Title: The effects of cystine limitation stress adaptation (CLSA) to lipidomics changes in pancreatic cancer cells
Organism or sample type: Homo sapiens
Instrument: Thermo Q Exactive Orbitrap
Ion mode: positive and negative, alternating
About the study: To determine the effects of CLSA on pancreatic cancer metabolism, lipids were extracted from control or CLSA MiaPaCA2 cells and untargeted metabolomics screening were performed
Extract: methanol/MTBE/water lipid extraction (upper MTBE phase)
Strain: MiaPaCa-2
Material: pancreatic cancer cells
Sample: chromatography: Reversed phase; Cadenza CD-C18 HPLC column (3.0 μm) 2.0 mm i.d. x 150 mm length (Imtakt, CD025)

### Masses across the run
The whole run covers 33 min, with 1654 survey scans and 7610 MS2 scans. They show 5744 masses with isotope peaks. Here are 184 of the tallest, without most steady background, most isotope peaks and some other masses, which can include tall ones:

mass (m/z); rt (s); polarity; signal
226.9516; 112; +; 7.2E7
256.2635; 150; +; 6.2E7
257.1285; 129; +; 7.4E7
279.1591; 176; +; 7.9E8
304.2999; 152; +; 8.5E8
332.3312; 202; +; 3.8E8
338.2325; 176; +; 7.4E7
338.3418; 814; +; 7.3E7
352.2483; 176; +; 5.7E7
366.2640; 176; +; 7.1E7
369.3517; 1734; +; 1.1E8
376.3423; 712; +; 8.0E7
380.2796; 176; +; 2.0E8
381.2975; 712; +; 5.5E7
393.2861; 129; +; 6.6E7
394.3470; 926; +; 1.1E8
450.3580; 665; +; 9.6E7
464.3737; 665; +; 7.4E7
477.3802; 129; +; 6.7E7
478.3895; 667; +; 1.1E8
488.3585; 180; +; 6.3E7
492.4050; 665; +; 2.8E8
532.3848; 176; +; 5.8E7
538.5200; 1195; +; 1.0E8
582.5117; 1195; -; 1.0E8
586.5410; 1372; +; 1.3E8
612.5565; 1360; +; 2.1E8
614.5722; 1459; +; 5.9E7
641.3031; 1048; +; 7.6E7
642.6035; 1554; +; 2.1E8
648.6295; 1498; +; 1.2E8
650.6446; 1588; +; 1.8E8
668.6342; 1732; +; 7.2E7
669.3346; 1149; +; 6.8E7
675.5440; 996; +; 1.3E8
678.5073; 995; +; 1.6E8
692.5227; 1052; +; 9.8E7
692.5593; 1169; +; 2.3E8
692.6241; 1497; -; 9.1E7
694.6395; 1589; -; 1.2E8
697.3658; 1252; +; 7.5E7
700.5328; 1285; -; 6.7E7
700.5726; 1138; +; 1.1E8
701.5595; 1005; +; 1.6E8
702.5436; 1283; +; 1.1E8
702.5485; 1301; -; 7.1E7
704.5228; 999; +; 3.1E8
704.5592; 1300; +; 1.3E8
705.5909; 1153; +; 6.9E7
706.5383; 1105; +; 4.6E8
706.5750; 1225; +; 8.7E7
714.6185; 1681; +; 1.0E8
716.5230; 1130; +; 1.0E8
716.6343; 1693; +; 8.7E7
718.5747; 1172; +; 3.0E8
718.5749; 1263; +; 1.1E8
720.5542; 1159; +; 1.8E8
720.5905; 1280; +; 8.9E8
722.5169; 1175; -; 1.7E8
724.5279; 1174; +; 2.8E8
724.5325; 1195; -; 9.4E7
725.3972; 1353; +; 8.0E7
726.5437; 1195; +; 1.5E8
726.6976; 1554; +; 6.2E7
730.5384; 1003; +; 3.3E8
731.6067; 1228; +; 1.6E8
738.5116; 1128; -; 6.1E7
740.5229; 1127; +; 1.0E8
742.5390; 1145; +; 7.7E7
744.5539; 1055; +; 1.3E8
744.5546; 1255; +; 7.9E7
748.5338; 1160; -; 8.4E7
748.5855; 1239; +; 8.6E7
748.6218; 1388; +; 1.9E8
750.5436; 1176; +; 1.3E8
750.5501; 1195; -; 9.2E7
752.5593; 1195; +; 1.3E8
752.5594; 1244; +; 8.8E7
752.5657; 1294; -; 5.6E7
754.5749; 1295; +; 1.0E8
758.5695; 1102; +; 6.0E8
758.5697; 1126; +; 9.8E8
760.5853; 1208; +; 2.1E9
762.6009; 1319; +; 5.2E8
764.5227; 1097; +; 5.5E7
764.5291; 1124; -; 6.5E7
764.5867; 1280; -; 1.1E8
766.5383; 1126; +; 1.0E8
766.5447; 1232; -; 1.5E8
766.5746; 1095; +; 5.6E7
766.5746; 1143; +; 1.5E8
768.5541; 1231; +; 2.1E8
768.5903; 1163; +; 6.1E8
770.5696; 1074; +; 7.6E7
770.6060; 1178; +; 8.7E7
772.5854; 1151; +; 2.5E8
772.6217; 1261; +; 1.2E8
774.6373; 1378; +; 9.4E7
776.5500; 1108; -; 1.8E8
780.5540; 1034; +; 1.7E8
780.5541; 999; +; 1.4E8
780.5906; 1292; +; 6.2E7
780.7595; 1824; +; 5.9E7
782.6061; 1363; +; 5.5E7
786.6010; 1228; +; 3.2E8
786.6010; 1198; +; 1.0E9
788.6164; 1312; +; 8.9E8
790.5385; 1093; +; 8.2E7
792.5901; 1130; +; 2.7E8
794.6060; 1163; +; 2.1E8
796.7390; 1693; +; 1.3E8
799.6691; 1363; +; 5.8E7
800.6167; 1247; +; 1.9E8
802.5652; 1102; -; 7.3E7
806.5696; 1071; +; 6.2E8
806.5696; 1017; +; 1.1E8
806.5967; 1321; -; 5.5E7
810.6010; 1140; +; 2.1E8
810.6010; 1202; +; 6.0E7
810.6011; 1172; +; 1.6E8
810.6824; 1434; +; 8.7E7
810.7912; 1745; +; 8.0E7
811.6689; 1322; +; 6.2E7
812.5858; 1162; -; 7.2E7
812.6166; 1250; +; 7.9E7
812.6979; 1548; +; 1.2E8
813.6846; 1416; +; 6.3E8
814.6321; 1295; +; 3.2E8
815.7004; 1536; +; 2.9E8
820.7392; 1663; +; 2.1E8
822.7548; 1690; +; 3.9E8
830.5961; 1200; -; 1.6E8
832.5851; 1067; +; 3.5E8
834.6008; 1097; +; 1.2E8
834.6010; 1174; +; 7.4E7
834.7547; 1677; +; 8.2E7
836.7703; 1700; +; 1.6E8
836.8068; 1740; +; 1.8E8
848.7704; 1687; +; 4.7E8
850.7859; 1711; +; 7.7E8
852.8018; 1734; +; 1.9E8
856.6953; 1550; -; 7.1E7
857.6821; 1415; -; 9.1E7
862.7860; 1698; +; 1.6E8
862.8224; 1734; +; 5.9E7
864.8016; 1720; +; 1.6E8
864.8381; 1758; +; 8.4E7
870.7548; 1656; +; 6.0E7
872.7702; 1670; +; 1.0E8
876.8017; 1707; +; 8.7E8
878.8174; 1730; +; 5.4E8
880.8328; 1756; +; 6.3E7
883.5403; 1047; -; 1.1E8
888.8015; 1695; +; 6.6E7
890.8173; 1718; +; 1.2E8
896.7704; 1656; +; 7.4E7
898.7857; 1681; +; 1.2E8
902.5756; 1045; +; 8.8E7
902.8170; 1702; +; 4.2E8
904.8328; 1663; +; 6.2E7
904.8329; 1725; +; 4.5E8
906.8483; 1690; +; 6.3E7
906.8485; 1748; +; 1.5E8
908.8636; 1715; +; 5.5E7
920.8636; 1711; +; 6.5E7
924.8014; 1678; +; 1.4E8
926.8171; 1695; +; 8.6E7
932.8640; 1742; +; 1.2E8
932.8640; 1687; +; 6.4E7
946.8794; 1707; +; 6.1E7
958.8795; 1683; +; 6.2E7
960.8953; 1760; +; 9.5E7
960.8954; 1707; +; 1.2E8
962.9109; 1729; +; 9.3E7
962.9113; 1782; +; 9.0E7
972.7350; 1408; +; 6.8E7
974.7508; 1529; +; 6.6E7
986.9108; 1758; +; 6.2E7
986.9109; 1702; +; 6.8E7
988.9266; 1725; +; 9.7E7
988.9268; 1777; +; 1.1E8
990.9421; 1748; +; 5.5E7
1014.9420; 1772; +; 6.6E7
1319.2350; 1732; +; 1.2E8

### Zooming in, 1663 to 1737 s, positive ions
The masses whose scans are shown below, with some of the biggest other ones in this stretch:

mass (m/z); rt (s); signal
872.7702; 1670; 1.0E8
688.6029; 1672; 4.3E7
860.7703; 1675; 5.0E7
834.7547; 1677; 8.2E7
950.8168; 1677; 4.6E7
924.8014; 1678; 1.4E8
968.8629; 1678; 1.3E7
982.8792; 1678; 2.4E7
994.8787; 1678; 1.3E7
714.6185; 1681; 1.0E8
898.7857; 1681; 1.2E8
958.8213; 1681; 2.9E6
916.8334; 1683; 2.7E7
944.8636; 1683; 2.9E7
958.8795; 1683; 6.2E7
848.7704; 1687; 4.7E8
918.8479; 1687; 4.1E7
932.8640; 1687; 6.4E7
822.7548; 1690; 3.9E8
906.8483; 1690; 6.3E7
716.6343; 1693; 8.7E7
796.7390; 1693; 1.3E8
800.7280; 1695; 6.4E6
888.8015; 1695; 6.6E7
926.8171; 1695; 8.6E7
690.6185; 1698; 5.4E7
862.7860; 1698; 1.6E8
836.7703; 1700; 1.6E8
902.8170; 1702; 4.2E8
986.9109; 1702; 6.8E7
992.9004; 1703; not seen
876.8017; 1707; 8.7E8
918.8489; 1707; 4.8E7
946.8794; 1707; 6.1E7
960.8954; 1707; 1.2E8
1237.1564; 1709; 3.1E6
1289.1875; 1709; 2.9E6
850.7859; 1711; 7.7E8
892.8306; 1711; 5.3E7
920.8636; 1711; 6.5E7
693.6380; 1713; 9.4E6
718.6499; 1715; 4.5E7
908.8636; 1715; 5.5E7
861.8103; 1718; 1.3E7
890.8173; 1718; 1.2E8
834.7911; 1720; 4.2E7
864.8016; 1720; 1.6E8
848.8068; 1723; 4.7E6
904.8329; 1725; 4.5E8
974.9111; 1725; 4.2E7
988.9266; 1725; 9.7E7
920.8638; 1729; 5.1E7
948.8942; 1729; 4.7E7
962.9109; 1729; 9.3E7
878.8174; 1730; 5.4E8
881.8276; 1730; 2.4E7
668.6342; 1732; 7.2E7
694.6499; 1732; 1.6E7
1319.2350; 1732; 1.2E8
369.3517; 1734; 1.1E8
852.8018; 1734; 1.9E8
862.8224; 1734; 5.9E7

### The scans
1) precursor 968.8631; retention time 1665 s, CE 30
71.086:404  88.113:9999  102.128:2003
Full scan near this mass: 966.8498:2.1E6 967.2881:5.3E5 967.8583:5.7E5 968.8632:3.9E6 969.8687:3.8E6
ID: Tentative composition C62H114NO6+. (p = 0.72).
Assigned peaks: m/z 71.086 C5H11+

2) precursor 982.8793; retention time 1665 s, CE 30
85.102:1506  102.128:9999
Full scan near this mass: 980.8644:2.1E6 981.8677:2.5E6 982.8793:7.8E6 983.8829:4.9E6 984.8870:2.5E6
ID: Ion formula C63H116NO6+; adduct and structure open. (p = 0.91). Class: Glycerolipids. A better scan would help confirm this.
Assigned peaks: m/z 85.102 C6H13+

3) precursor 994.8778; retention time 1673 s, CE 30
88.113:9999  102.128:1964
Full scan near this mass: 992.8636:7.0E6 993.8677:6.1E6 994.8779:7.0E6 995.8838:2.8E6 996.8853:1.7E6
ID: Tentative composition C64H116NO6+. A better scan would help confirm this. (p = 0.73)

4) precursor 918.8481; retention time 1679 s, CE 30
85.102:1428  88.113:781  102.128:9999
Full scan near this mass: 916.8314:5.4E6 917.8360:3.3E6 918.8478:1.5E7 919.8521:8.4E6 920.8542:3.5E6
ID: Tentative composition C58H112NO6+. (p = 0.88). Class: Glycerolipids.
Assigned peaks: m/z 85.102 C6H13+

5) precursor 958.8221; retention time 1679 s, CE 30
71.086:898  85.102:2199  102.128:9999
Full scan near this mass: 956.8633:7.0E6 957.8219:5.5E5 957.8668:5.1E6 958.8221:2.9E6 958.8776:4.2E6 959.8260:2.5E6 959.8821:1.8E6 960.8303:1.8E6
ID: Tentative composition C63H108NO5+. Another ion of the same compound would help confirm this. (p = 0.75) The spectrum may be mixed.
Assigned peaks: m/z 102.128 C6H16N+; m/z 85.102 C6H13+; m/z 71.086 C5H11+

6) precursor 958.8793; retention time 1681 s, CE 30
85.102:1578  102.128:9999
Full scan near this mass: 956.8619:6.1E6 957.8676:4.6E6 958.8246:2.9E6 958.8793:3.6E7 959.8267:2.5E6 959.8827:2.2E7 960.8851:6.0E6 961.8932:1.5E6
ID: Tentative composition C61H116NO6+. (p = 0.81).
Assigned peaks: m/z 85.102 C6H13+

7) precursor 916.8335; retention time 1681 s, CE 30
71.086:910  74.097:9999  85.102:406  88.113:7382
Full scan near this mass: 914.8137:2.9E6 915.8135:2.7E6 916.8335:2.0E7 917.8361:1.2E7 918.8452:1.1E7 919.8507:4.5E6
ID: Ion formula C58H110NO6+; adduct and structure open. A better scan would help confirm this. (p = 0.91).
Assigned peaks: m/z 85.102 C6H13+; m/z 71.086 C5H11+

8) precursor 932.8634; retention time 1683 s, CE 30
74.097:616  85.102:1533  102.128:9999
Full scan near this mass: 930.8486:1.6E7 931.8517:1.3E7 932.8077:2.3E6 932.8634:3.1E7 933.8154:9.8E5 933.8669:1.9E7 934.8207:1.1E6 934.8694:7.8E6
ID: Tentative composition C59H114NO6+. (p = 0.80).
Assigned peaks: m/z 85.102 C6H13+

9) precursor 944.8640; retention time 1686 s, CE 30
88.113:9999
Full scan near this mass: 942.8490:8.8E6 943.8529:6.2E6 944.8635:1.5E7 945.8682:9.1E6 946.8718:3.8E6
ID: Tentative composition C60H114NO6+. (p = 0.84)

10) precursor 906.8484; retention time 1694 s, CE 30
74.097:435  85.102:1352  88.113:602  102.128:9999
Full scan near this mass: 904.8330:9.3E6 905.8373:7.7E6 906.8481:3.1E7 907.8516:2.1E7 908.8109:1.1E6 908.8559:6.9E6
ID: Tentative composition C57H112NO6+. (p = 0.86). Class: Glycerolipids.
Assigned peaks: m/z 85.102 C6H13+

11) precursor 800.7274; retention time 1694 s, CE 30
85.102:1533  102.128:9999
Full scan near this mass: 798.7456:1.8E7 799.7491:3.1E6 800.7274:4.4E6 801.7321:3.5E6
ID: Fragments with one fitting formula: 102.128 C6H16N+, 85.102 C6H13+.

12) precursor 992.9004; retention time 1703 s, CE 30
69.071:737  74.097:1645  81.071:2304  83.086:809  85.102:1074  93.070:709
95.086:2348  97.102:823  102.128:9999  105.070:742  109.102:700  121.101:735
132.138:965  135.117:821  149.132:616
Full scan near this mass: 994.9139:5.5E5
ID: Fragments with one fitting formula: 149.132 C11H17+, 135.117 C10H15+, 132.138 C7H18NO+, 121.101 C9H13+, 109.102 C8H13+, 105.070 C8H9+, 102.128 C6H16N+, 97.102 C7H13+, 95.086 C7H11+, 93.070 C7H9+, 85.102 C6H13+, 83.086 C6H11+, 81.071 C6H9+, 74.097 C4H12N+, 69.071 C5H9+.

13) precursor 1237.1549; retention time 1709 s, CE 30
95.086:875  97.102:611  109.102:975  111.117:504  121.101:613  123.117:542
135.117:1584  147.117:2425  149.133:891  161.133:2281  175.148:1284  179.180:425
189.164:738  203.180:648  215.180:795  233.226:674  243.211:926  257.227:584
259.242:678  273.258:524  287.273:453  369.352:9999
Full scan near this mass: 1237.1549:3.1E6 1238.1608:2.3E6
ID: Fragments with one fitting formula: 161.133 C12H17+, 149.133 C11H17+, 147.117 C11H15+, 135.117 C10H15+, 123.117 C9H15+, 121.101 C9H13+, 111.117 C8H15+, 109.102 C8H13+, 97.102 C7H13+, 95.086 C7H11+.

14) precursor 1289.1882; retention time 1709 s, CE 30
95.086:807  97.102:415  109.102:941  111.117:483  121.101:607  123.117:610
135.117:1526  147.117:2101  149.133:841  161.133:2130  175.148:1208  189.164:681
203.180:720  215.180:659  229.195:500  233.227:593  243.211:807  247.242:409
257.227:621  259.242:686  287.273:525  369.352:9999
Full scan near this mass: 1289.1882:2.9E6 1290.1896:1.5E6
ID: Fragments with one fitting formula: 161.133 C12H17+, 149.133 C11H17+, 147.117 C11H15+, 135.117 C10H15+, 123.117 C9H15+, 121.101 C9H13+, 109.102 C8H13+, 95.086 C7H11+.

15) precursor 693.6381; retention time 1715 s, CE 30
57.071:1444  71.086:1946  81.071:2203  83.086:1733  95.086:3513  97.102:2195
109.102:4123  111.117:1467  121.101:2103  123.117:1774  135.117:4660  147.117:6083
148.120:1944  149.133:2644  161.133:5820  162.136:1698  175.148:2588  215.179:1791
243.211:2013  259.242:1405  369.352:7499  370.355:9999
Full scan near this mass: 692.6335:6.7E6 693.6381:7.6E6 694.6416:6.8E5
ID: Tentative composition C47H82NO2+. (p = 0.89) Class: Steroids and steroid derivatives. The selected precursor is its M+1 isotope peak.

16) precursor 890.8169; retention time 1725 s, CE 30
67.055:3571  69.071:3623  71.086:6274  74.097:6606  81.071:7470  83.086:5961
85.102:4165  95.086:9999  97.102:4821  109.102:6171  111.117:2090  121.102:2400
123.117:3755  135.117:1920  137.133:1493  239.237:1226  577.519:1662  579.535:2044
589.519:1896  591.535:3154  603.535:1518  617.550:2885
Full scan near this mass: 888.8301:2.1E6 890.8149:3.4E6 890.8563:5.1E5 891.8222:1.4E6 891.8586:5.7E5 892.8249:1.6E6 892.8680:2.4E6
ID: Ion formula C56H108NO6+; adduct and structure open. (p = 0.99). Class: Glycerolipids.
Assigned peaks: m/z 617.550 C40H73O4+; m/z 603.535 C39H71O4+; m/z 591.535 C38H71O4+; m/z 589.519 C38H69O4+; m/z 579.535 C37H71O4+; m/z 577.519 C37H69O4+; m/z 239.237 C16H31O+; m/z 137.133 C10H17+; m/z 135.117 C10H15+; m/z 123.117 C9H15+; m/z 121.102 C9H13+; m/z 111.117 C8H15+; m/z 109.102 C8H13+; m/z 97.102 C7H13+; m/z 95.086 C7H11+; m/z 85.102 C6H13+; m/z 83.086 C6H11+; m/z 81.071 C6H9+; m/z 71.086 C5H11+; m/z 69.071 C5H9+; m/z 67.055 C5H7+

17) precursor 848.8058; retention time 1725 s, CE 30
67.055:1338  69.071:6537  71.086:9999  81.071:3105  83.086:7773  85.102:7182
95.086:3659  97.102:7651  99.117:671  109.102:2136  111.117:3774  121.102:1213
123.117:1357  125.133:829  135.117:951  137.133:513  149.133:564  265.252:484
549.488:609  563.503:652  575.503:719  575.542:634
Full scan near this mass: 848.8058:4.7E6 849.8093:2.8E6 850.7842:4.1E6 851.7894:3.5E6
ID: Fragments with one fitting formula: 149.133 C11H17+, 137.133 C10H17+, 135.117 C10H15+, 125.133 C9H17+, 123.117 C9H15+, 121.102 C9H13+, 111.117 C8H15+, 109.102 C8H13+, 99.117 C7H15+, 97.102 C7H13+, 95.086 C7H11+, 85.102 C6H13+, 83.086 C6H11+, 81.071 C6H9+, 71.086 C5H11+, 69.071 C5H9+, 67.055 C5H7+.

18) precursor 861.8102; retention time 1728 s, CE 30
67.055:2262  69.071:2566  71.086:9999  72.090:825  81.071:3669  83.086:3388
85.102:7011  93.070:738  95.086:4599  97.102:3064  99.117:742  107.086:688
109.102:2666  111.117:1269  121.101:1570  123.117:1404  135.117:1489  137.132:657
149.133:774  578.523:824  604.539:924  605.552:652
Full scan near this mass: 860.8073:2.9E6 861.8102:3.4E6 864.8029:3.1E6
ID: Tentative composition C55H106NO5+.

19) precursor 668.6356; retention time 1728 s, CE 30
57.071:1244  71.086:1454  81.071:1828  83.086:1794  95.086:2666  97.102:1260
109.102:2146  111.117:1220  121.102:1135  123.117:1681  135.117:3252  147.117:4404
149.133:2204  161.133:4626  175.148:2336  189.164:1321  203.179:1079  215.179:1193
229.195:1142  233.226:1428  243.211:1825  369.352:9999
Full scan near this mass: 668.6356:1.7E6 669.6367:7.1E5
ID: Level 3: CE 18:1 | C45H78O2 | [M+NH4]+.
Assigned peaks: m/z 369.352 C27H45+; m/z 243.211 C18H27+; m/z 233.226 C17H29+; m/z 229.195 C17H25+; m/z 215.179 C16H23+; m/z 203.179 C15H23+; m/z 189.164 C14H21+; m/z 175.148 C13H19+; m/z 161.133 C12H17+; m/z 149.133 C11H17+; m/z 147.117 C11H15+; m/z 135.117 C10H15+; m/z 123.117 C9H15+; m/z 121.102 C9H13+; m/z 111.117 C8H15+; m/z 109.102 C8H13+; m/z 97.102 C7H13+; m/z 95.086 C7H11+; m/z 83.086 C6H11+; m/z 81.071 C6H9+; m/z 71.086 C5H11+; m/z 57.071 C4H9+

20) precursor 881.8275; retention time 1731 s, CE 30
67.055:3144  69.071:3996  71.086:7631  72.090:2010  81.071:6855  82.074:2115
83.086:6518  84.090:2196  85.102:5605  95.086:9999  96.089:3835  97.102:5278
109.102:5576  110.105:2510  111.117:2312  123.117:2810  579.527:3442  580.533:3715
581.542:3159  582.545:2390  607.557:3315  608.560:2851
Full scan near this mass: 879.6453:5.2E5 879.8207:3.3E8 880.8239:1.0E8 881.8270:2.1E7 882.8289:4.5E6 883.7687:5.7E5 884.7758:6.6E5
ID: Ion formula C54H109N2O6+; adduct and structure open. Another ion of the same compound would help confirm this. (p = 0.90).
Assigned peaks: m/z 608.560 C38H74NO4+; m/z 582.545 C36H72NO4+; m/z 580.533 C36H70NO4+; m/z 123.117 C9H15+; m/z 111.117 C8H15+; m/z 109.102 C8H13+; m/z 97.102 C7H13+; m/z 95.086 C7H11+; m/z 85.102 C6H13+; m/z 83.086 C6H11+; m/z 81.071 C6H9+; m/z 71.086 C5H11+; m/z 69.071 C5H9+; m/z 67.055 C5H7+

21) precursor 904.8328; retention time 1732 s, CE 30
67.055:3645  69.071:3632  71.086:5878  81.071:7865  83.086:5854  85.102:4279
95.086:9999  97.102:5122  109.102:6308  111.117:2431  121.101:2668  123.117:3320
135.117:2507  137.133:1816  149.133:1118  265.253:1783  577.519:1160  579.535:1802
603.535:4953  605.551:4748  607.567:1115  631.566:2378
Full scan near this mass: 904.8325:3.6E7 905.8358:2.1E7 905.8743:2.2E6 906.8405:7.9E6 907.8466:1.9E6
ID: [M+NH4]+ of TG 54:2, C57H106O6 (rule-based lipid annotation).
Assigned peaks: m/z 631.566 C41H75O4+; m/z 607.567 C39H75O4+; m/z 605.551 C39H73O4+; m/z 603.535 C39H71O4+; m/z 579.535 C37H71O4+; m/z 577.519 C37H69O4+; m/z 265.253 C18H33O+; m/z 149.133 C11H17+; m/z 137.133 C10H17+; m/z 135.117 C10H15+; m/z 123.117 C9H15+; m/z 121.101 C9H13+; m/z 111.117 C8H15+; m/z 109.102 C8H13+; m/z 97.102 C7H13+; m/z 95.086 C7H11+; m/z 85.102 C6H13+; m/z 83.086 C6H11+; m/z 81.071 C6H9+; m/z 71.086 C5H11+; m/z 69.071 C5H9+; m/z 67.055 C5H7+

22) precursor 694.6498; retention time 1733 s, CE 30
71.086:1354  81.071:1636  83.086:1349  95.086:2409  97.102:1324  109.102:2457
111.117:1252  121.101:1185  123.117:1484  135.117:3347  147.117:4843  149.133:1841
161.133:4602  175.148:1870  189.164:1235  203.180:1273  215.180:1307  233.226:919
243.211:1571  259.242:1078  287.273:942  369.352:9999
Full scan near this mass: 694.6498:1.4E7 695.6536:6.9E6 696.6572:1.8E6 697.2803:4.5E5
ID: [M+NH4]+ of CE 20:2, C47H80O2 (rule-based lipid annotation).
Assigned peaks: m/z 369.352 C27H45+; m/z 287.273 C21H35+; m/z 259.242 C19H31+; m/z 243.211 C18H27+; m/z 233.226 C17H29+; m/z 215.180 C16H23+; m/z 203.180 C15H23+; m/z 189.164 C14H21+; m/z 175.148 C13H19+; m/z 161.133 C12H17+; m/z 149.133 C11H17+; m/z 147.117 C11H15+; m/z 135.117 C10H15+; m/z 123.117 C9H15+; m/z 121.101 C9H13+; m/z 111.117 C8H15+; m/z 109.102 C8H13+; m/z 97.102 C7H13+; m/z 95.086 C7H11+; m/z 83.086 C6H11+; m/z 81.071 C6H9+; m/z 71.086 C5H11+

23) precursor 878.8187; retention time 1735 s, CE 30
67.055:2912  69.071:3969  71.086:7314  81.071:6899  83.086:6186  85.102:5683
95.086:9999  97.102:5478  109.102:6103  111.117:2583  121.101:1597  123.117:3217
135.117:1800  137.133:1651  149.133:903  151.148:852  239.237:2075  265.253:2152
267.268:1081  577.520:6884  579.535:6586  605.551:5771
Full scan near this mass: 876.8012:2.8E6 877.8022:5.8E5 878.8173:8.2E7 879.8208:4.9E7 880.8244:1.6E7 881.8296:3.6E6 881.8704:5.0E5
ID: [M+NH4]+ of TG 52:1, C55H104O6 (rule-based lipid annotation).
Assigned peaks: m/z 605.551 C39H73O4+; m/z 579.535 C37H71O4+; m/z 577.520 C37H69O4+; m/z 267.268 C18H35O+; m/z 265.253 C18H33O+; m/z 239.237 C16H31O+; m/z 151.148 C11H19+; m/z 149.133 C11H17+; m/z 137.133 C10H17+; m/z 135.117 C10H15+; m/z 123.117 C9H15+; m/z 121.101 C9H13+; m/z 111.117 C8H15+; m/z 109.102 C8H13+; m/z 97.102 C7H13+; m/z 95.086 C7H11+; m/z 85.102 C6H13+; m/z 83.086 C6H11+; m/z 81.071 C6H9+; m/z 71.086 C5H11+; m/z 69.071 C5H9+; m/z 67.055 C5H7+

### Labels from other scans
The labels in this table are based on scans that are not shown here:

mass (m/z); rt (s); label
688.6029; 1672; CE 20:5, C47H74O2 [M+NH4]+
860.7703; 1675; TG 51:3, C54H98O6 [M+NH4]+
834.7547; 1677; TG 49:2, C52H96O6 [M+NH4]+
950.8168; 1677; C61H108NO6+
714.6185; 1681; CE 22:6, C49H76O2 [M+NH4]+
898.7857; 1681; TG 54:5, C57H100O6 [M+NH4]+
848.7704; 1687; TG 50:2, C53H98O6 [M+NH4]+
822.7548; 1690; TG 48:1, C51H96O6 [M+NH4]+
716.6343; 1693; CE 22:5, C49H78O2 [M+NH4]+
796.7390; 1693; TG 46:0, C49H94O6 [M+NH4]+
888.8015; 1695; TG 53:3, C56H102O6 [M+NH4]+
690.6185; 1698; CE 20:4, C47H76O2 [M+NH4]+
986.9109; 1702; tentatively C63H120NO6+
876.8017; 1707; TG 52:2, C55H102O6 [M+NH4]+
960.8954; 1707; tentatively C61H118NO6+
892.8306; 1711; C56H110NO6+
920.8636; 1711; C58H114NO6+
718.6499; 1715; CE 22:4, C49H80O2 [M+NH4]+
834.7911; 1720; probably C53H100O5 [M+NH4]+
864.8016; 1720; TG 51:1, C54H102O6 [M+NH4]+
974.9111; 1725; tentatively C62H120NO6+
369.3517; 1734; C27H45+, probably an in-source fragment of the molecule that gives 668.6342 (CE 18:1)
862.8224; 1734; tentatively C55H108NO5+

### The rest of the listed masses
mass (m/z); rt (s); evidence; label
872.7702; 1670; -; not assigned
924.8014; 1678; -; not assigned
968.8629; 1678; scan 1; tentatively C62H114NO6+
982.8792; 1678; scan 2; probably C63H116NO6+
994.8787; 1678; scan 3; tentatively C64H116NO6+
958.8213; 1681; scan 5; tentatively C63H108NO5+ (the spectrum may be mixed)
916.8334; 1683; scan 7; probably C58H110NO6+
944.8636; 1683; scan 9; tentatively C60H114NO6+
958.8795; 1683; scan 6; tentatively C61H116NO6+
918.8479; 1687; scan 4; tentatively C58H112NO6+
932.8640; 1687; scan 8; tentatively C59H114NO6+
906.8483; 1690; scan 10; tentatively C57H112NO6+
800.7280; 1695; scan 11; not assigned
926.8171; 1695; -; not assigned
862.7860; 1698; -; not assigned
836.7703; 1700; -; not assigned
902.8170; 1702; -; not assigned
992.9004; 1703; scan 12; not assigned
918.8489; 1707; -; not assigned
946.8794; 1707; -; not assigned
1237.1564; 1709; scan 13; not assigned
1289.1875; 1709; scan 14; not assigned
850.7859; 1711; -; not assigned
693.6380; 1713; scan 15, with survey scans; probably an isotope peak of 692.6342
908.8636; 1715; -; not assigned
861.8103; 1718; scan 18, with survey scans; probably an isotope peak of 860.8067
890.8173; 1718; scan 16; C56H108NO6+
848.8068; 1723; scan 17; not assigned
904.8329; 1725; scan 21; TG 54:2, C57H106O6 [M+NH4]+
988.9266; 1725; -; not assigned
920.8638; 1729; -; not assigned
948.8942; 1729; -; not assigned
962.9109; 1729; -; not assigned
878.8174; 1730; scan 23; TG 52:1, C55H104O6 [M+NH4]+
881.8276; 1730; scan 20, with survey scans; probably an isotope peak of 878.8174, and not the ion that its scan alone suggests
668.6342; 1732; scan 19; CE 18:1, C45H78O2 [M+NH4]+
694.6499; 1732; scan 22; CE 20:2, C47H80O2 [M+NH4]+
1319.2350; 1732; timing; probably [2M+NH4]+ of the molecule that gives 668.6342 (CE 18:1)
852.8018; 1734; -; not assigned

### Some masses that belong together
- At 1732 s, 3 masses probably come from one molecule, CE 18:1 (C45H78O2): 668.6342 [M+NH4]+, 1319.2350 [2M+NH4]+ and 369.3517 fragment.